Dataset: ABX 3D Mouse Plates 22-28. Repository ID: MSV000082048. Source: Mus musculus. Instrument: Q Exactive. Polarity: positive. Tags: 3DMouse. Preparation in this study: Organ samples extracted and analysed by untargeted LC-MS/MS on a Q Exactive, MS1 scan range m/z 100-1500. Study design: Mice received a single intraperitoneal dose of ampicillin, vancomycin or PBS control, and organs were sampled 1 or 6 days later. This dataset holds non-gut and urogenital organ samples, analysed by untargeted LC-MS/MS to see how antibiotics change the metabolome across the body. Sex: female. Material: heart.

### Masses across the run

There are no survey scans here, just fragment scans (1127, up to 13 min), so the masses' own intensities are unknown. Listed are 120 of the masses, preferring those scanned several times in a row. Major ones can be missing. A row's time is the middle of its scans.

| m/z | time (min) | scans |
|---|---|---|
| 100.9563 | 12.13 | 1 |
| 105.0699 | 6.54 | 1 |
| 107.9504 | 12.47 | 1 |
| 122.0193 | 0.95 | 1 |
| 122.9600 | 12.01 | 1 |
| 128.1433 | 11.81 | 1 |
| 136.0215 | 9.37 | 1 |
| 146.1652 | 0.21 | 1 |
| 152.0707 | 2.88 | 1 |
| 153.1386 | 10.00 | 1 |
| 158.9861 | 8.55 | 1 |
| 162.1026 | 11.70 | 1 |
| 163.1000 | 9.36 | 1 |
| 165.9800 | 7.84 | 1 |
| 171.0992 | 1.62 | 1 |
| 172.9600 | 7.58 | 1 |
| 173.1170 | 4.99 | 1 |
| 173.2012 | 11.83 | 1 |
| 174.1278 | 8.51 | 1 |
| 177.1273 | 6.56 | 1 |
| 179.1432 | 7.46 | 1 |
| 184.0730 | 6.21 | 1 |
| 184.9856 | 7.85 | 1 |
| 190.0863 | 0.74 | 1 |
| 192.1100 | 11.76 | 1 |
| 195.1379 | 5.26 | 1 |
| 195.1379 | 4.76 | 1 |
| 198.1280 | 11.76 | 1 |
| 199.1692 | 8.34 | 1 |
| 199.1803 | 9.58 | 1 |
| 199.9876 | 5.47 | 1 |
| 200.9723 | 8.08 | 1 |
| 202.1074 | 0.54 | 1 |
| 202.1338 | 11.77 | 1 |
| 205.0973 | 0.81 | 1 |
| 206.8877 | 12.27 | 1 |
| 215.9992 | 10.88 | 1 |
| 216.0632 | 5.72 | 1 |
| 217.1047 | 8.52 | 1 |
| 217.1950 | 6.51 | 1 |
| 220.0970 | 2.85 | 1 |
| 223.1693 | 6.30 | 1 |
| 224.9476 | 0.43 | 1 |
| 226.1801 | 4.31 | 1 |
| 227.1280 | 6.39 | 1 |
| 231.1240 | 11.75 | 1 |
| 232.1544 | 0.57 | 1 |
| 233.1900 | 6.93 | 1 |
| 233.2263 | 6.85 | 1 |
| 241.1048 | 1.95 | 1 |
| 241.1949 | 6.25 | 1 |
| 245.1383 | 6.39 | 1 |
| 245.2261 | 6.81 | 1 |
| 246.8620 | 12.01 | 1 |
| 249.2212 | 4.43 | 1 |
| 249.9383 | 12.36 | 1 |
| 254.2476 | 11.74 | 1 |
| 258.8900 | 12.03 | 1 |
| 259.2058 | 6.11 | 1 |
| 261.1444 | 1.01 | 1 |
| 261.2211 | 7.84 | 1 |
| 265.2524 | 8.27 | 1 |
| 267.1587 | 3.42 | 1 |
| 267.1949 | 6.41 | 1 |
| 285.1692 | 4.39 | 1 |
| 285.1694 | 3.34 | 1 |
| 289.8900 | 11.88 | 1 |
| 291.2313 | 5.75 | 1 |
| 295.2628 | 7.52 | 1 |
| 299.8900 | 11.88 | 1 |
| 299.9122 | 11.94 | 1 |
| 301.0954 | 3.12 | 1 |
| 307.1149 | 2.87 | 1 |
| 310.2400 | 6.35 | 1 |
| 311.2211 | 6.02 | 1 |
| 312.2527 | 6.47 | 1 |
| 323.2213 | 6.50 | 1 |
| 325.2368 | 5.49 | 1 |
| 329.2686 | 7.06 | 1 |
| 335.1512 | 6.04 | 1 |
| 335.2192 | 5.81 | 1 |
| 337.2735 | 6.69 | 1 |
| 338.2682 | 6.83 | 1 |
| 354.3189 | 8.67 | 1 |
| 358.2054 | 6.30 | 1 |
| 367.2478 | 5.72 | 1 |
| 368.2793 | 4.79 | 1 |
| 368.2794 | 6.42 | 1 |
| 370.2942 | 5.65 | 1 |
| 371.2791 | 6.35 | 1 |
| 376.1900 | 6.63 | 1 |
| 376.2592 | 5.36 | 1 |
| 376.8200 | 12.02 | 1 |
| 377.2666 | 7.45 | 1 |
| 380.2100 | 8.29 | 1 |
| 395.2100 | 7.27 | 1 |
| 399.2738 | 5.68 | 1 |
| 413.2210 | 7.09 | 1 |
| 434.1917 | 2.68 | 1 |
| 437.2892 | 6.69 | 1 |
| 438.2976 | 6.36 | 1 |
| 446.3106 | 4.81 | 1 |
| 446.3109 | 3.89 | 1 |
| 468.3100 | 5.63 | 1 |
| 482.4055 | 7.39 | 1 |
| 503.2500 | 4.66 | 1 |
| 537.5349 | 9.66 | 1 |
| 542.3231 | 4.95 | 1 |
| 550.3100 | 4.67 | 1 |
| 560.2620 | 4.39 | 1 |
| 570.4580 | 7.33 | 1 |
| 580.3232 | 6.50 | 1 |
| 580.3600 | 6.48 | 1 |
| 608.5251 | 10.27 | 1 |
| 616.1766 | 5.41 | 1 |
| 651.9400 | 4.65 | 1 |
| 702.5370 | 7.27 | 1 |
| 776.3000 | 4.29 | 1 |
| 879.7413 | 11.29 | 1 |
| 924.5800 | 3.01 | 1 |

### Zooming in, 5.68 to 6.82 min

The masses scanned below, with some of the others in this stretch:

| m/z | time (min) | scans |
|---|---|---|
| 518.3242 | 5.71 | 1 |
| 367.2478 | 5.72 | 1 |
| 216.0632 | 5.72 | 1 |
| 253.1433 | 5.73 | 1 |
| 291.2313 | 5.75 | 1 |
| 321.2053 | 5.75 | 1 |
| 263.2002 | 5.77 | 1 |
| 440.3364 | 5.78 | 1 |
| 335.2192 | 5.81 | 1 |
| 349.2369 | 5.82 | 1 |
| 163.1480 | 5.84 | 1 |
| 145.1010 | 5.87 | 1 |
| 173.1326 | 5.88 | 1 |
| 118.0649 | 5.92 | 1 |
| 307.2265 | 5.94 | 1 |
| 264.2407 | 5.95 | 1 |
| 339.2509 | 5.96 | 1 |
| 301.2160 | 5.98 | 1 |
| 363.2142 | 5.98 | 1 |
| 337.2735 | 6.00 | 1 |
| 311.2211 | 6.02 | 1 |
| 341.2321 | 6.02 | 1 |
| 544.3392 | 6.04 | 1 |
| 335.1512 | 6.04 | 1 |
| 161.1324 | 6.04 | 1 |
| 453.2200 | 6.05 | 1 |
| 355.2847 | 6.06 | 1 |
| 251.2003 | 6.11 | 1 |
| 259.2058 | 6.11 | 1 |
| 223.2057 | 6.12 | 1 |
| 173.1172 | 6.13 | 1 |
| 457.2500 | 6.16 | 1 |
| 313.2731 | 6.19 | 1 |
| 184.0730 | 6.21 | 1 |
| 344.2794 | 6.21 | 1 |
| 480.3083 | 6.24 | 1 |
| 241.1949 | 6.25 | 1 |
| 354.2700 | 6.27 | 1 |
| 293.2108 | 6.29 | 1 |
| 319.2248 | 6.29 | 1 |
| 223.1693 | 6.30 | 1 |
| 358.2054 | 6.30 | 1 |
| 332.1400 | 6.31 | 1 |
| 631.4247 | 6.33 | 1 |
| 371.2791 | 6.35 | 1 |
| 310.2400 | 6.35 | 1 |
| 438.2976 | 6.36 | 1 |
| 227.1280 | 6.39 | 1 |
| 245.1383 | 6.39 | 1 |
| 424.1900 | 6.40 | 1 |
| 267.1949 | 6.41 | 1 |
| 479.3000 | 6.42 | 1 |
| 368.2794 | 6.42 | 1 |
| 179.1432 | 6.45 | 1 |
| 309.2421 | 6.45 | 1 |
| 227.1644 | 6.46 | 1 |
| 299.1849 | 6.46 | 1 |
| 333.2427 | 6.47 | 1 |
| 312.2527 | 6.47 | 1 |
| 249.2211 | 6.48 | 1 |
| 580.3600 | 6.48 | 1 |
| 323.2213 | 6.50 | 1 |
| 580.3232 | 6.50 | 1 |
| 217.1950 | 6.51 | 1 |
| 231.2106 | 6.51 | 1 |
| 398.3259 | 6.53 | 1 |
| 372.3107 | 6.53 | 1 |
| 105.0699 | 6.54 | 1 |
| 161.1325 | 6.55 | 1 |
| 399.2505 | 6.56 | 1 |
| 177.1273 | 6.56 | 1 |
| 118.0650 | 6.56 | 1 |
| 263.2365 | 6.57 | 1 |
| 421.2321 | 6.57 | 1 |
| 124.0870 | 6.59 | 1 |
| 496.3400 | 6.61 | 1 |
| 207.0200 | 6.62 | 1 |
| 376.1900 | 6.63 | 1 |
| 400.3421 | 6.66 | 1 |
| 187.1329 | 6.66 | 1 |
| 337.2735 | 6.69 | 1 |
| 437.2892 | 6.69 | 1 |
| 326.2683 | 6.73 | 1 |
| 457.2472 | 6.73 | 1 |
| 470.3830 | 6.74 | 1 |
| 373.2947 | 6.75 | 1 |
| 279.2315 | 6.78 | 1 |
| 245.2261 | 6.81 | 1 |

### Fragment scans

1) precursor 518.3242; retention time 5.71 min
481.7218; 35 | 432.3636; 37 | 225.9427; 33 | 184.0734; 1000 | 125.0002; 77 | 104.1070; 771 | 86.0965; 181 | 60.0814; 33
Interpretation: Fragments are those of a lysophosphatidylcholine. Mass fits LPC 18:3, C26H48NO7P, as [M+H]+.
Assigned peaks:
86.0965: C5H12N+
104.1070: C5H14NO+
125.0002: C2H6O4P+
184.0734: C5H15NO4P+

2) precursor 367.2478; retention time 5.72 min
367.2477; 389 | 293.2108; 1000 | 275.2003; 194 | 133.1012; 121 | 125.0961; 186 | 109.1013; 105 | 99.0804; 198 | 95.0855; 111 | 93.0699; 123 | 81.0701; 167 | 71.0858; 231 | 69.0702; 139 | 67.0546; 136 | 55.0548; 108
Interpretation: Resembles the [M+H-H2O]+ spectrum of FA 18:2;O3 (m/z 311.2217); the precursor differs by +C3H4O. That gives C21H35O5+. The formula is firmer than the structure.
Assigned peaks:
55.0548: C4H7+
67.0546: C5H7+
69.0702: C5H9+
81.0701: C6H9+
93.0699: C7H9+
95.0855: C7H11+
109.1013: C8H13+
125.0961: C8H13O+
133.1012: C10H13+
275.2003: C18H27O2+ (loss of C3H8O3)
293.2108: C18H29O3+ (loss of C3H6O2)
367.2477: precursor

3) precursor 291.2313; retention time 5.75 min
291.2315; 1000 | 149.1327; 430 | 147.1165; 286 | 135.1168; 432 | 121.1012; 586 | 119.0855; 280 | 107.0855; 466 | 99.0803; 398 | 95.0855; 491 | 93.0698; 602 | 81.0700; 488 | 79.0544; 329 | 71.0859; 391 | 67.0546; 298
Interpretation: The ion is C19H31O2+. Estimated probability 1.00. Class: Fatty Acyls.
Assigned peaks:
67.0546: C5H7+
71.0859: C5H11+
79.0544: C6H7+
81.0700: C6H9+
93.0698: C7H9+ (loss of C12H22O2)
95.0855: C7H11+ (loss of C12H20O2)
99.0803: C6H11O+ (loss of C13H20O)
107.0855: C8H11+ (loss of C11H20O2)
119.0855: C9H11+ (loss of C10H20O2)
121.1012: C9H13+ (loss of C10H18O2)
135.1168: C10H15+ (loss of C9H16O2)
147.1165: C11H15+ (loss of C8H16O2)
149.1327: C11H17+ (loss of C8H14O2)
291.2315: precursor

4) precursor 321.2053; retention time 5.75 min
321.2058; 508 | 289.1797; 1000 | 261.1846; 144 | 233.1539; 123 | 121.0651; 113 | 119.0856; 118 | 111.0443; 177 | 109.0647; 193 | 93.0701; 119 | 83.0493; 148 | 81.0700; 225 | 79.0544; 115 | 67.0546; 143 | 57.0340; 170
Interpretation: The ion is C19H29O4+. Estimated probability 1.00.
Assigned peaks:
57.0340: C3H5O+
67.0546: C5H7+
79.0544: C6H7+
81.0700: C6H9+
83.0493: C5H7O+
93.0701: C7H9+
109.0647: C7H9O+
111.0443: C6H7O2+
119.0856: C9H11+
121.0651: C8H9O+
233.1539: C15H21O2+ (loss of C4H8O2)
261.1846: C17H25O2+ (loss of C2H4O2)
289.1797: C18H25O3+ (loss of CH4O)
321.2058: precursor
Ranked candidates for C19H28O4 [M+H]+:
CCC(=O)C=CC1=C(CCCCCCCC(=O)OC)C(=O)CC1: 0.11
CCC1=C(C=CC(=O)CCCCCCCC(=O)OC)CCC1=O: 0.08
not listed: 0.81

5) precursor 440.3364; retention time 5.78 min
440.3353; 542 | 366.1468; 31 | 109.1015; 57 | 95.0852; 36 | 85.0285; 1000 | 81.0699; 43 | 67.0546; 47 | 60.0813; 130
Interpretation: Level 3: CAR 18:2;O | C25H45NO5 | [M+H]+.
Assigned peaks:
60.0813: C3H10N+
67.0546: C5H7+
81.0699: C6H9+
85.0285: C4H5O2+
109.1015: C8H13+
440.3353: precursor

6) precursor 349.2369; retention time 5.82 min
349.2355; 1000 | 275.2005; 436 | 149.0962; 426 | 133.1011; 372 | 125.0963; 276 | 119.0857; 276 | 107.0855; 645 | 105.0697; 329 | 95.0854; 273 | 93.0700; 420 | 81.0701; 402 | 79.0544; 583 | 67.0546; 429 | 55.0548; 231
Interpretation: The ion is C21H33O4+. Estimated probability 1.00.
Assigned peaks:
55.0548: C4H7+
67.0546: C5H7+
79.0544: C6H7+
81.0701: C6H9+
93.0700: C7H9+
95.0854: C7H11+
105.0697: C8H9+
107.0855: C8H11+
119.0857: C9H11+
125.0963: C8H13O+
133.1011: C10H13+
149.0962: C10H13O+
275.2005: C18H27O2+ (loss of C3H6O2)
349.2355: precursor

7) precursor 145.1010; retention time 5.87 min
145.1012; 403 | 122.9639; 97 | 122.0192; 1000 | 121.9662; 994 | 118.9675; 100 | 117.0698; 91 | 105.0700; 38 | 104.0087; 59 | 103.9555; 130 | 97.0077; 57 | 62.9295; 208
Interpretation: Tentative composition C11H13+. May be an in-source fragment. Some main peaks are unassigned, so the spectrum may be mixed.

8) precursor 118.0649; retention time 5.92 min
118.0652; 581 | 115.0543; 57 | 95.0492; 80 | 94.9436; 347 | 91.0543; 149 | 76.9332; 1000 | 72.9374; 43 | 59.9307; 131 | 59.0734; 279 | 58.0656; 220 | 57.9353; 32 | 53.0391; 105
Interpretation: The ion is C8H8N+.

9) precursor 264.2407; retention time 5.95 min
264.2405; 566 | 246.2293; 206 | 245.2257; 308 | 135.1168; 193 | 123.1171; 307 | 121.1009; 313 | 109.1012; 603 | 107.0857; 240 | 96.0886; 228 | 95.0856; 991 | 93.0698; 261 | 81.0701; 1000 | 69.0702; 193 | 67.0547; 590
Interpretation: Tentative composition C18H31O+. What was isolated is the M+1 isotope of that ion. Estimated probability 0.76.

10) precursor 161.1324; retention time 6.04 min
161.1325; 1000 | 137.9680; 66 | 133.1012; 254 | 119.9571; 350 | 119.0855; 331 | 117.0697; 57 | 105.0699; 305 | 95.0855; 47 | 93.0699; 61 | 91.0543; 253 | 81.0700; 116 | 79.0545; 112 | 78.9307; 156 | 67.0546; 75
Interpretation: The ion is C12H17+. Estimated probability 1.00.
Assigned peaks:
67.0546: C5H7+ (loss of C7H10)
79.0545: C6H7+ (loss of C6H10)
81.0700: C6H9+ (loss of C6H8)
91.0543: C7H7+ (loss of C5H10)
93.0699: C7H9+ (loss of C5H8)
95.0855: C7H11+ (loss of C5H6)
105.0699: C8H9+ (loss of C4H8)
117.0697: C9H9+ (loss of C3H8)
119.0855: C9H11+ (loss of C3H6)
133.1012: C10H13+ (loss of C2H4)
161.1325: precursor

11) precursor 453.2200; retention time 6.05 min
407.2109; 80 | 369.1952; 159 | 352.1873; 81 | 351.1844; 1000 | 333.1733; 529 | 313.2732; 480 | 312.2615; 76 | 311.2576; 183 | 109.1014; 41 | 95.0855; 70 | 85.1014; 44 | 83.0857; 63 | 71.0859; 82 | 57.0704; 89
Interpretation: By mass alone: 95.0855 C7H11+, 83.0857 C6H11+, 71.0859 C5H11+, 57.0704 C4H9+.

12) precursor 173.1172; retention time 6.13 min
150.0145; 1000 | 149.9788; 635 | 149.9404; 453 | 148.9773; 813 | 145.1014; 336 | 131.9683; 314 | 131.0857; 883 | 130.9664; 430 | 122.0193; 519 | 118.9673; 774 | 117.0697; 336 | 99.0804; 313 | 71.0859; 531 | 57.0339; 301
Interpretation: Tentative composition C9H17O3+. May be an in-source fragment. Some main peaks are unassigned, so the spectrum may be mixed.

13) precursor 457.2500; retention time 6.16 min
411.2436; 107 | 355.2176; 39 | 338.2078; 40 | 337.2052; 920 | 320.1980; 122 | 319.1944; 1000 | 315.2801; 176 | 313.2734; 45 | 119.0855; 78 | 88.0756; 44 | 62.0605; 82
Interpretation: Precursor loses CH2O2 to 411.2436. By mass alone: 119.0855 C9H11+, 62.0605 C2H8NO+.

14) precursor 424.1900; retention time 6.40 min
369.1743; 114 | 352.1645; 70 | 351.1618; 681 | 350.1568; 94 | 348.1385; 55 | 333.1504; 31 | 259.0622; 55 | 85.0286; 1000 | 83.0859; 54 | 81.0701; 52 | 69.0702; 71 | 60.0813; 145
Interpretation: Ranked ion formulas (unconfirmed): C20H30N3O5S+ 0.47. By mass alone: 85.0286 C4H5O2+, 83.0859 C6H11+, 81.0701 C6H9+, 69.0702 C5H9+, 60.0813 C3H10N+. Often a marker: 85.0286 (the acylcarnitine marker); isomers are possible.

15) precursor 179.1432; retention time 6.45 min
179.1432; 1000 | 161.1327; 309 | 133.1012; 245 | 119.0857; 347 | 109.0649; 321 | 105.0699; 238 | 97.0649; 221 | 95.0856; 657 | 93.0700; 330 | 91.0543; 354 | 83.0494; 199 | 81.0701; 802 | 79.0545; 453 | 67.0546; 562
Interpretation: The ion is C12H19O+. Estimated probability 0.99.
Assigned peaks:
67.0546: C5H7+ (loss of C7H12O)
79.0545: C6H7+ (loss of C6H12O)
81.0701: C6H9+ (loss of C6H10O)
83.0494: C5H7O+ (loss of C7H12)
91.0543: C7H7+ (loss of C5H12O)
93.0700: C7H9+ (loss of C5H10O)
95.0856: C7H11+ (loss of C5H8O)
97.0649: C6H9O+ (loss of C6H10)
105.0699: C8H9+ (loss of C4H10O)
109.0649: C7H9O+ (loss of C5H10)
119.0857: C9H11+ (loss of C3H8O)
133.1012: C10H13+ (loss of C2H6O)
161.1327: C12H17+ (loss of H2O)
179.1432: precursor

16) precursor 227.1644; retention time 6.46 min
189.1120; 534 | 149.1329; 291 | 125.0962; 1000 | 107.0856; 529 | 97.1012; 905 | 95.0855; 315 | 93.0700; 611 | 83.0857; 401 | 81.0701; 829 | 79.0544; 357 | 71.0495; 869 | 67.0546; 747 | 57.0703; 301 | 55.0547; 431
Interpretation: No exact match. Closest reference: Dodecanedioic acid, O=C(O)CCCCCCCCCCC(=O)O ([M+H-H2O]+ 213.1485), shifted by +14.0157 (+CH2). That gives C13H23O3+. Probably one more CH2 (methylated form or homolog); the site is not known. The link is tentative.
Assigned peaks:
55.0547: C4H7+ (loss of C9H16O3)
57.0703: C4H9+ (loss of C9H14O3)
67.0546: C5H7+ (loss of C8H16O3)
71.0495: C4H7O+ (loss of C9H16O2)
79.0544: C6H7+ (loss of C7H16O3)
81.0701: C6H9+ (loss of C7H14O3)
83.0857: C6H11+ (loss of C7H12O3)
93.0700: C7H9+ (loss of C6H14O3)
95.0855: C7H11+ (loss of C6H12O3)
97.1012: C7H13+ (loss of C6H10O3)
107.0856: C8H11+ (loss of C5H12O3)
125.0962: C8H13O+ (loss of C5H10O2)
149.1329: C11H17+ (loss of C2H6O3)

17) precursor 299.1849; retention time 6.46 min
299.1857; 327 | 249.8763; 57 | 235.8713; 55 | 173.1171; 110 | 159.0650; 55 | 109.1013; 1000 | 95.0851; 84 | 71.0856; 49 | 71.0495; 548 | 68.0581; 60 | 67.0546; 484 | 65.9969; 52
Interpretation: Ranked ion formulas (unconfirmed): C16H27O5+ 0.87. If right, neutral C16H26O5, [M+H]+. Under C16H27O5+: assigned product ions: 173.1171 C9H17O3+, 159.0650 C7H11O4+, 109.1013 C8H13+, 95.0851 C7H11+, 71.0856 C5H11+, 71.0495 C4H7O+, 67.0546 C5H7+.

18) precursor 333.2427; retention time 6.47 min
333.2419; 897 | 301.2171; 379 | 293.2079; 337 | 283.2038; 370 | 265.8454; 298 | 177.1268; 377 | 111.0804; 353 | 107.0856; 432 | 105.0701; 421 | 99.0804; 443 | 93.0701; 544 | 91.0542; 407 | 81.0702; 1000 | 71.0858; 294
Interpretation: The ion is C21H33O3+. Estimated probability 1.00.
Assigned peaks:
71.0858: C5H11+
81.0702: C6H9+
91.0542: C7H7+
93.0701: C7H9+
99.0804: C6H11O+
105.0701: C8H9+
107.0856: C8H11+
111.0804: C7H11O+
177.1268: C12H17O+ (loss of C9H16O2)
301.2171: C20H29O2+ (loss of CH4O)
333.2419: precursor

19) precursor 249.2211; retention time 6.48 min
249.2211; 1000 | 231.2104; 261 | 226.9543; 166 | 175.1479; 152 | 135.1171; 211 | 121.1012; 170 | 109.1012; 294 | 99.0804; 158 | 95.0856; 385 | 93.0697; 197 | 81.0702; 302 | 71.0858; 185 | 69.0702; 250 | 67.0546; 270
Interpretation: The ion is C17H29O+. Estimated probability 1.00.
Assigned peaks:
67.0546: C5H7+ (loss of C12H22O)
69.0702: C5H9+ (loss of C12H20O)
71.0858: C5H11+ (loss of C12H18O)
81.0702: C6H9+ (loss of C11H20O)
93.0697: C7H9+ (loss of C10H20O)
95.0856: C7H11+ (loss of C10H18O)
99.0804: C6H11O+ (loss of C11H18)
109.1012: C8H13+ (loss of C9H16O)
121.1012: C9H13+ (loss of C8H16O)
135.1171: C10H15+ (loss of C7H14O)
175.1479: C13H19+ (loss of C4H10O)
231.2104: C17H27+ (loss of H2O)
249.2211: precursor

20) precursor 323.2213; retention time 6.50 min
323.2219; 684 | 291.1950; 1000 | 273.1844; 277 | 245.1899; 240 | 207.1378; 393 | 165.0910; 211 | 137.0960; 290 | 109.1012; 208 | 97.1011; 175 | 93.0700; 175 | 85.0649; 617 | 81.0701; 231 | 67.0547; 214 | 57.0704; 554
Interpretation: The ion is C19H31O4+. Estimated probability 0.98.
Assigned peaks:
57.0704: C4H9+
67.0547: C5H7+
81.0701: C6H9+
85.0649: C5H9O+
93.0700: C7H9+
97.1011: C7H13+
109.1012: C8H13+
137.0960: C9H13O+ (loss of C10H18O3)
165.0910: C10H13O2+ (loss of C9H18O2)
207.1378: C13H19O2+ (loss of C6H12O2)
245.1899: C17H25O+ (loss of C2H6O3)
273.1844: C18H25O2+
291.1950: C18H27O3+ (loss of CH4O)
323.2219: precursor

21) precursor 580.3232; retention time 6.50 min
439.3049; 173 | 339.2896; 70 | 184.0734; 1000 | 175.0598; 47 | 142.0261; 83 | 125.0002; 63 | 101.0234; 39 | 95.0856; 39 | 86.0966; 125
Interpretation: The ion is C27H51NO10P+. Estimated probability 0.99.
Assigned peaks:
86.0966: C5H12N+
125.0002: C2H6O4P+
142.0261: C2H9NO4P+
175.0598: C7H11O5+
184.0734: C5H15NO4P+
339.2896: C21H39O3+
439.3049: C25H43O6+ (loss of C2H8NO4P)

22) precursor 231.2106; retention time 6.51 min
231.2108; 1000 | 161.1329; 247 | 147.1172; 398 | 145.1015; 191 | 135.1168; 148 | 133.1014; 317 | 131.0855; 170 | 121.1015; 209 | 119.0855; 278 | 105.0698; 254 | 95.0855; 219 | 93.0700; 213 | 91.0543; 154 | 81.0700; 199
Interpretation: The ion is C17H27+. Estimated probability 1.00.
Assigned peaks:
81.0700: C6H9+ (loss of C11H18)
91.0543: C7H7+ (loss of C10H20)
93.0700: C7H9+ (loss of C10H18)
95.0855: C7H11+ (loss of C10H16)
105.0698: C8H9+ (loss of C9H18)
119.0855: C9H11+ (loss of C8H16)
121.1015: C9H13+ (loss of C8H14)
131.0855: C10H11+ (loss of C7H16)
133.1014: C10H13+ (loss of C7H14)
135.1168: C10H15+ (loss of C7H12)
145.1015: C11H13+ (loss of C6H14)
147.1172: C11H15+ (loss of C6H12)
161.1329: C12H17+ (loss of C5H10)
231.2108: precursor

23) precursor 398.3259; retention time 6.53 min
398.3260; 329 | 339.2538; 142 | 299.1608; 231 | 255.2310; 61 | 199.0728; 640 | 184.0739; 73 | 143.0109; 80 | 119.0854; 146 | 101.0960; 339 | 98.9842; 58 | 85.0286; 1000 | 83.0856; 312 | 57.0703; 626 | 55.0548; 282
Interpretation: The ion is C23H44NO4+. Estimated probability 1.00. Class: Fatty Acyls.
Assigned peaks:
55.0548: C4H7+
57.0703: C4H9+
83.0856: C6H11+
85.0286: C4H5O2+
101.0960: C6H13O+
119.0854: C9H11+
255.2310: C16H31O2+ (loss of C7H13NO2)
339.2538: C20H35O4+ (loss of C3H9N)
398.3260: precursor

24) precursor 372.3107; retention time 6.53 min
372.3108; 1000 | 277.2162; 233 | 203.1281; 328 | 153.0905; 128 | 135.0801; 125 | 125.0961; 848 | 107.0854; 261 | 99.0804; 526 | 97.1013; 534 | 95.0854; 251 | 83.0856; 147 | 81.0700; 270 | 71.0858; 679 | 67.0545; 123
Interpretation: The ion is C21H42NO4+. Estimated probability 0.97.
Assigned peaks:
67.0545: C5H7+
71.0858: C5H11+
81.0700: C6H9+
83.0856: C6H11+
95.0854: C7H11+
97.1013: C7H13+
99.0804: C6H11O+
107.0854: C8H11+
125.0961: C8H13O+
135.0801: C9H11O+
153.0905: C9H13O2+
203.1281: C10H19O4+ (loss of C11H23N)
277.2162: C18H29O2+
372.3108: precursor

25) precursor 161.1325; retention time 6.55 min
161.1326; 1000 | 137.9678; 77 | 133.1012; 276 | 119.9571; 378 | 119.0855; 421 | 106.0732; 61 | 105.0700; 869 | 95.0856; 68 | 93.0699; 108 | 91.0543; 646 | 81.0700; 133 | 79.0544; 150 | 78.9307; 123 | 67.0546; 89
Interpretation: The ion is C12H17+. Estimated probability 1.00.
Assigned peaks:
67.0546: C5H7+ (loss of C7H10)
79.0544: C6H7+ (loss of C6H10)
81.0700: C6H9+ (loss of C6H8)
91.0543: C7H7+ (loss of C5H10)
93.0699: C7H9+ (loss of C5H8)
95.0856: C7H11+ (loss of C5H6)
105.0700: C8H9+ (loss of C4H8)
119.0855: C9H11+ (loss of C3H6)
133.1012: C10H13+ (loss of C2H4)
161.1326: precursor

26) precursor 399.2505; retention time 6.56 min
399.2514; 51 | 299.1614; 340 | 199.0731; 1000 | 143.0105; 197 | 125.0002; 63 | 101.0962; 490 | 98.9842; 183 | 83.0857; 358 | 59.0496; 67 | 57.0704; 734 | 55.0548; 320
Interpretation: [M+H]+ of C18H39O7P: Tri(butoxyethyl)phosphate, CCCCOCCOP(=O)(OCCOCCCC)OCCOCCCC. Estimated probability 0.97.
Assigned peaks:
55.0548: C4H7+
57.0704: C4H9+ from *CCCC
59.0496: C3H7O+
83.0857: C6H11+
98.9842: H4O4P+
101.0962: C6H13O+ from *CCOCCCC
125.0002: C2H6O4P+
143.0105: C2H8O5P+
199.0731: C6H16O5P+
299.1614: C12H28O6P+ from *OP(=O)(OCCOCCCC)OCCOCCCC
399.2514: precursor
Ranked candidates for C18H39O7P [M+H]+:
Tri(butoxyethyl)phosphate, CCCCOCCOP(=O)(OCCOCCCC)OCCOCCCC: 0.97
not listed: 0.03

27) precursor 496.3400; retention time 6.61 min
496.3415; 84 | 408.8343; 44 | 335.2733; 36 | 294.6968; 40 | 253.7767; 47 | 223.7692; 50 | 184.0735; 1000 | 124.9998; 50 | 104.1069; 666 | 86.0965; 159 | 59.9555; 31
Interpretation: lysophosphatidylcholine; LPC 16:0; C24H50NO7P; [M+H]+.
Assigned peaks:
86.0965: C5H12N+
104.1069: C5H14NO+
124.9998: C2H6O4P+
184.0735: C5H15NO4P+
496.3415: precursor

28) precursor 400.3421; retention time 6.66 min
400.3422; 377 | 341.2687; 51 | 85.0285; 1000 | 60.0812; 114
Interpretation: The ion is C23H46NO4+. Estimated probability 1.00.
Assigned peaks:
60.0812: C3H10N+
85.0285: C4H5O2+
341.2687: C20H37O4+ (loss of C3H9N)
400.3422: precursor

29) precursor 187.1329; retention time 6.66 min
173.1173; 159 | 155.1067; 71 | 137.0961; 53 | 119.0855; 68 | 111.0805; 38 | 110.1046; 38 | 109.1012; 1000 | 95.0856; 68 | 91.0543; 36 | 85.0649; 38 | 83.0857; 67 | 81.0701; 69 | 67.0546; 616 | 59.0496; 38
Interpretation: C10H19O3+; most likely C10H18O3 as [M+H]+. No structure assigned. Estimated probability 0.99.
Assigned peaks:
67.0546: C5H7+ (loss of C5H12O3)
81.0701: C6H9+ (loss of C4H10O3)
83.0857: C6H11+ (loss of C4H8O3)
95.0856: C7H11+ (loss of C3H8O3)
109.1012: C8H13+ (loss of C2H6O3)
119.0855: C9H11+
137.0961: C9H13O+
155.1067: C9H15O2+ (loss of CH4O)
173.1173: C9H17O3+ (loss of CH2)
Ranked candidates for C10H18O3 [M+H]+:
Methyl 9-oxononanoate, COC(=O)CCCCCCCC=O: 0.18
not listed: 0.82

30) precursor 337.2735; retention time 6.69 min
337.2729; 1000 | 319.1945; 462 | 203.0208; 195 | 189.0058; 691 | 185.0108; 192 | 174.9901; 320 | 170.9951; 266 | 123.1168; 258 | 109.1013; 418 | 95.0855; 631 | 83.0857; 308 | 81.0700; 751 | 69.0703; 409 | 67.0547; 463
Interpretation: The ion is C21H37O3+. Estimated probability 0.95.
Assigned peaks:
67.0547: C5H7+
69.0703: C5H9+
81.0700: C6H9+
83.0857: C6H11+
95.0855: C7H11+
109.1013: C8H13+
123.1168: C9H15+
337.2729: precursor

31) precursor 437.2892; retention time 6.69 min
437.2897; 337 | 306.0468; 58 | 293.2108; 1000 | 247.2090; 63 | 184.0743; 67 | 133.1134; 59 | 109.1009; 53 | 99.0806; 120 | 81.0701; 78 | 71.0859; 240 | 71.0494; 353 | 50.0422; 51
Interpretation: Ranked ion formulas (unconfirmed): C25H41O6+ 0.86. If right, neutral C25H40O6, [M+H]+. Under C25H41O6+: peaks explained: 293.2108 C18H29O3+, 109.1009 C8H13+, 99.0806 C6H11O+, 81.0701 C6H9+, 71.0859 C5H11+, 71.0494 C4H7O+.

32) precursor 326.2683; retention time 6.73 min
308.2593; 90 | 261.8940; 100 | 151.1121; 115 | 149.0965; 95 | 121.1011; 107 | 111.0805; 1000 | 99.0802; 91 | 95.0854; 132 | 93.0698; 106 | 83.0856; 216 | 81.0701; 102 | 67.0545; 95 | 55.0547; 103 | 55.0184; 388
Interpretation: Tentative composition C19H36NO3+. Estimated probability 0.86.
Assigned peaks:
55.0184: C3H3O+
55.0547: C4H7+
67.0545: C5H7+
81.0701: C6H9+
83.0856: C6H11+
93.0698: C7H9+
95.0854: C7H11+
99.0802: C6H11O+
111.0805: C7H11O+
121.1011: C9H13+
149.0965: C10H13O+
151.1121: C10H15O+ (loss of C9H21NO2)
308.2593: C19H34NO2+ (loss of H2O)

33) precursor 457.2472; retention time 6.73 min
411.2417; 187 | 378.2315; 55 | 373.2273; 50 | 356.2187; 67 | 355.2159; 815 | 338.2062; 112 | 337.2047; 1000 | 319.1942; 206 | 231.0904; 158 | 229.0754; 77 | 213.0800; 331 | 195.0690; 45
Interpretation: Ranked ion formulas (unconfirmed): C21H37N4O5S+ 0.27. Precursor loses CH2O2 to 411.2417.

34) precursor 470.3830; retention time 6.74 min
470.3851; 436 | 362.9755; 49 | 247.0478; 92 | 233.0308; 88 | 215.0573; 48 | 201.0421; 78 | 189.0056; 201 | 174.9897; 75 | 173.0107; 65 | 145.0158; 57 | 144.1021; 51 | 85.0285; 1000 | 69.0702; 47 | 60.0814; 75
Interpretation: acylcarnitine; CAR 20:1;O; C27H51NO5; [M+H]+.
Assigned peaks:
60.0814: C3H10N+
69.0702: C5H9+
85.0285: C4H5O2+
144.1021: C7H14NO2+
470.3851: precursor

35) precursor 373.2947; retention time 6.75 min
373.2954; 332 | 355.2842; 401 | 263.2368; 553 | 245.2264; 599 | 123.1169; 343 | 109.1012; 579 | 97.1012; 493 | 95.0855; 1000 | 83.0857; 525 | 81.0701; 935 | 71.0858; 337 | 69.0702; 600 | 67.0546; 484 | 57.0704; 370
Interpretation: Tentatively the lipid MG 18:1;O (C21H40O5, [M+H]+). Estimated probability 0.56.
Assigned peaks:
57.0704: C4H9+
67.0546: C5H7+
69.0702: C5H9+
71.0858: C5H11+
81.0701: C6H9+
83.0857: C6H11+
95.0855: C7H11+
97.1012: C7H13+
109.1012: C8H13+
123.1169: C9H15+
245.2264: C18H29+
263.2368: C18H31O+
355.2842: C21H39O4+ (loss of H2O)
373.2954: precursor

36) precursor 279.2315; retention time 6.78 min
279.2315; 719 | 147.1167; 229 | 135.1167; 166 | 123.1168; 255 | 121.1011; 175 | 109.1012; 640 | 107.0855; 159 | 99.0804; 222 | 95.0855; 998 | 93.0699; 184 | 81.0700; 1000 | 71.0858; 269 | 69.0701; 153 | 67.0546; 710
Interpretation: The ion is C18H31O2+. Estimated probability 1.00.
Assigned peaks:
67.0546: C5H7+
69.0701: C5H9+
71.0858: C5H11+
81.0700: C6H9+ (loss of C12H22O2)
93.0699: C7H9+ (loss of C11H22O2)
95.0855: C7H11+ (loss of C11H20O2)
99.0804: C6H11O+ (loss of C12H20O)
107.0855: C8H11+ (loss of C10H20O2)
109.1012: C8H13+ (loss of C10H18O2)
121.1011: C9H13+ (loss of C9H18O2)
123.1168: C9H15+ (loss of C9H16O2)
135.1167: C10H15+ (loss of C8H16O2)
147.1167: C11H15+ (loss of C7H16O2)
279.2315: precursor

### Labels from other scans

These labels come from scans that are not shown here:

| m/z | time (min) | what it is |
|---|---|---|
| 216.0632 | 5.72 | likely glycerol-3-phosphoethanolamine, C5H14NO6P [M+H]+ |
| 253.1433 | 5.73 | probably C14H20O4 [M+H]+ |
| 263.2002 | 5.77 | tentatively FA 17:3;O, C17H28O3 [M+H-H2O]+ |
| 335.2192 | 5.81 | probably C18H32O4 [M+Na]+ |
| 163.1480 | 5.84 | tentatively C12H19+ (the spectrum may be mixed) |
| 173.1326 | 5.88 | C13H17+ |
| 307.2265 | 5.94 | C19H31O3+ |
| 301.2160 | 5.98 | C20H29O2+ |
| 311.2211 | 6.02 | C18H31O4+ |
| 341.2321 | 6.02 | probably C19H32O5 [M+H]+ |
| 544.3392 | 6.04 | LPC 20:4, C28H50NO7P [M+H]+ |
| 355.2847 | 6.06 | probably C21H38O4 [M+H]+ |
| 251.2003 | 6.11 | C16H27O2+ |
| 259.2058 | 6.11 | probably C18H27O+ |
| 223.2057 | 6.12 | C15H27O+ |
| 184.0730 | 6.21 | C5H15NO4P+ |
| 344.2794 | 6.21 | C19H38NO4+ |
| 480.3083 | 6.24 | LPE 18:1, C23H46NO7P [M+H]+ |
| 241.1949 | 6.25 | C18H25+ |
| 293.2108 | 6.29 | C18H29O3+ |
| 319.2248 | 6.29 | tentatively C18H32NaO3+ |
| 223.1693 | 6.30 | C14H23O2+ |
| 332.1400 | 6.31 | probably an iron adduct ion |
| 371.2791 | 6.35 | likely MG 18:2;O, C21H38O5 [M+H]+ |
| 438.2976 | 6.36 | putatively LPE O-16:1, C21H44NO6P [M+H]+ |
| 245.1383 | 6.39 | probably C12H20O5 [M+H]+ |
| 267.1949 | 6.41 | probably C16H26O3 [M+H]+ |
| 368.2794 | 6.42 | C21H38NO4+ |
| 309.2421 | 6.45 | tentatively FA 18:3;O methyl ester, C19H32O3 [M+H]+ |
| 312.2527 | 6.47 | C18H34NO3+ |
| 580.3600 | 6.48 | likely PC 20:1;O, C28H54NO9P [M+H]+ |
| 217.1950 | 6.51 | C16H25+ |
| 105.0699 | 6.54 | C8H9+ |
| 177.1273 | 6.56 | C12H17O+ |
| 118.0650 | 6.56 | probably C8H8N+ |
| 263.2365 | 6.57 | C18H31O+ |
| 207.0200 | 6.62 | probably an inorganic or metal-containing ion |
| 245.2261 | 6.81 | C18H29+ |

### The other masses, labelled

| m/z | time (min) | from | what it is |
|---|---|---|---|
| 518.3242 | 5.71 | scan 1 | LPC 18:3, C26H48NO7P [M+H]+ |
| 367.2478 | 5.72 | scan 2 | C21H35O5+ |
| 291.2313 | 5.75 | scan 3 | C19H31O2+ |
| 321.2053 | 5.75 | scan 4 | C19H29O4+ |
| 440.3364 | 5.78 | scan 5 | CAR 18:2;O, C25H45NO5 [M+H]+ |
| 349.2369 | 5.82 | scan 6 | C21H33O4+ |
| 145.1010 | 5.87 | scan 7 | tentatively C11H13+ (the spectrum may be mixed) |
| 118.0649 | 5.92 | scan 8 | probably C8H8N+ |
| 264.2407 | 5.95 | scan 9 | perhaps an isotope peak of C18H31O+ |
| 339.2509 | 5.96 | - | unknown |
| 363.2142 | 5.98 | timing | probably [M+Na]+ of the molecule that gives 341.2321 (C19H32O5) |
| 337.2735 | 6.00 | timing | probably [M+H-H2O]+ of the molecule that gives 355.2847 (C21H38O4) |
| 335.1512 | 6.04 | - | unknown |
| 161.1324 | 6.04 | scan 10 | C12H17+ |
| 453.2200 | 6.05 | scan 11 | unknown |
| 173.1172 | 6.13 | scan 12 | tentatively C9H17O3+ (the spectrum may be mixed) |
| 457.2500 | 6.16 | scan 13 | unknown |
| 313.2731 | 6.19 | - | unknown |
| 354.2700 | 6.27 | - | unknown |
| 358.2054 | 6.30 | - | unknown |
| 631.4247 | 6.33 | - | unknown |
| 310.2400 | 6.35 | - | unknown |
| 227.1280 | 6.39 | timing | probably [M+H-H2O]+ of the molecule that gives 245.1383 (C12H20O5) |
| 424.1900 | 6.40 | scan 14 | unknown |
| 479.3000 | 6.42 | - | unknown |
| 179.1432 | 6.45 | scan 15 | C12H19O+ |
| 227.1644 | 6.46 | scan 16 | C13H23O3+ |
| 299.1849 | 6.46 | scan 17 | unknown |
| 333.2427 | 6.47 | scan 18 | C21H33O3+ |
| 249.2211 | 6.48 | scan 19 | C17H29O+ |
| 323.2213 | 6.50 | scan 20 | C19H31O4+ |
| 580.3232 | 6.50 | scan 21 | C27H51NO10P+ |
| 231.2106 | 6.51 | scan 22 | C17H27+ |
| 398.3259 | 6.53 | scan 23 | C23H44NO4+ |
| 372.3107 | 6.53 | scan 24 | C21H42NO4+ |
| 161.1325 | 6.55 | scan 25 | C12H17+ |
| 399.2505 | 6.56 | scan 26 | Tri(butoxyethyl)phosphate, C18H39O7P [M+H]+, usually a lab contaminant |
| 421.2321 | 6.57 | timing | probably [M+Na]+ of the molecule that gives 399.2505 (Tri(butoxyethyl)phosphate), usually a lab contaminant |
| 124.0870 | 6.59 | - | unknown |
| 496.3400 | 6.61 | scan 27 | LPC 16:0, C24H50NO7P [M+H]+ |
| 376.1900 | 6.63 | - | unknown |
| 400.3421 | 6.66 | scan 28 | C23H46NO4+ |
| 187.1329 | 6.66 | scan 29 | probably C10H18O3 [M+H]+ |
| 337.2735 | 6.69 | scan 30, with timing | probably [M+H-2H2O]+ of the molecule that gives 373.2947 (tentatively MG 18:1;O) |
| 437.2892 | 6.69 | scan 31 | unknown |
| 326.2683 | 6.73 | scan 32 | tentatively C19H36NO3+ |
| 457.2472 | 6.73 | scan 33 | unknown |
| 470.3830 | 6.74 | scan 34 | CAR 20:1;O, C27H51NO5 [M+H]+ |
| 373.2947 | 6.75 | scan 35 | tentatively MG 18:1;O, C21H40O5 [M+H]+ |
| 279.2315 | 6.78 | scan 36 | C18H31O2+ |

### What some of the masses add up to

- At 6.02 min, 2 masses probably come from one molecule, C19H32O5: 341.2321 [M+H]+ and 363.2142 [M+Na]+.
- At 6.06 min, 2 masses probably come from one molecule, C21H38O4: 355.2847 [M+H]+ and 337.2735 [M+H-H2O]+.
- At 6.39 min, 2 masses probably come from one molecule, C12H20O5: 245.1383 [M+H]+ and 227.1280 [M+H-H2O]+.
- At 6.56 min, 2 masses probably come from one molecule, Tri(butoxyethyl)phosphate (C18H39O7P), usually a lab contaminant: 399.2505 [M+H]+ and 421.2321 [M+Na]+.
- At 6.75 min, 2 masses probably come from one molecule, tentatively MG 18:1;O (C21H40O5): 373.2947 [M+H]+ and 337.2735 [M+H-2H2O]+.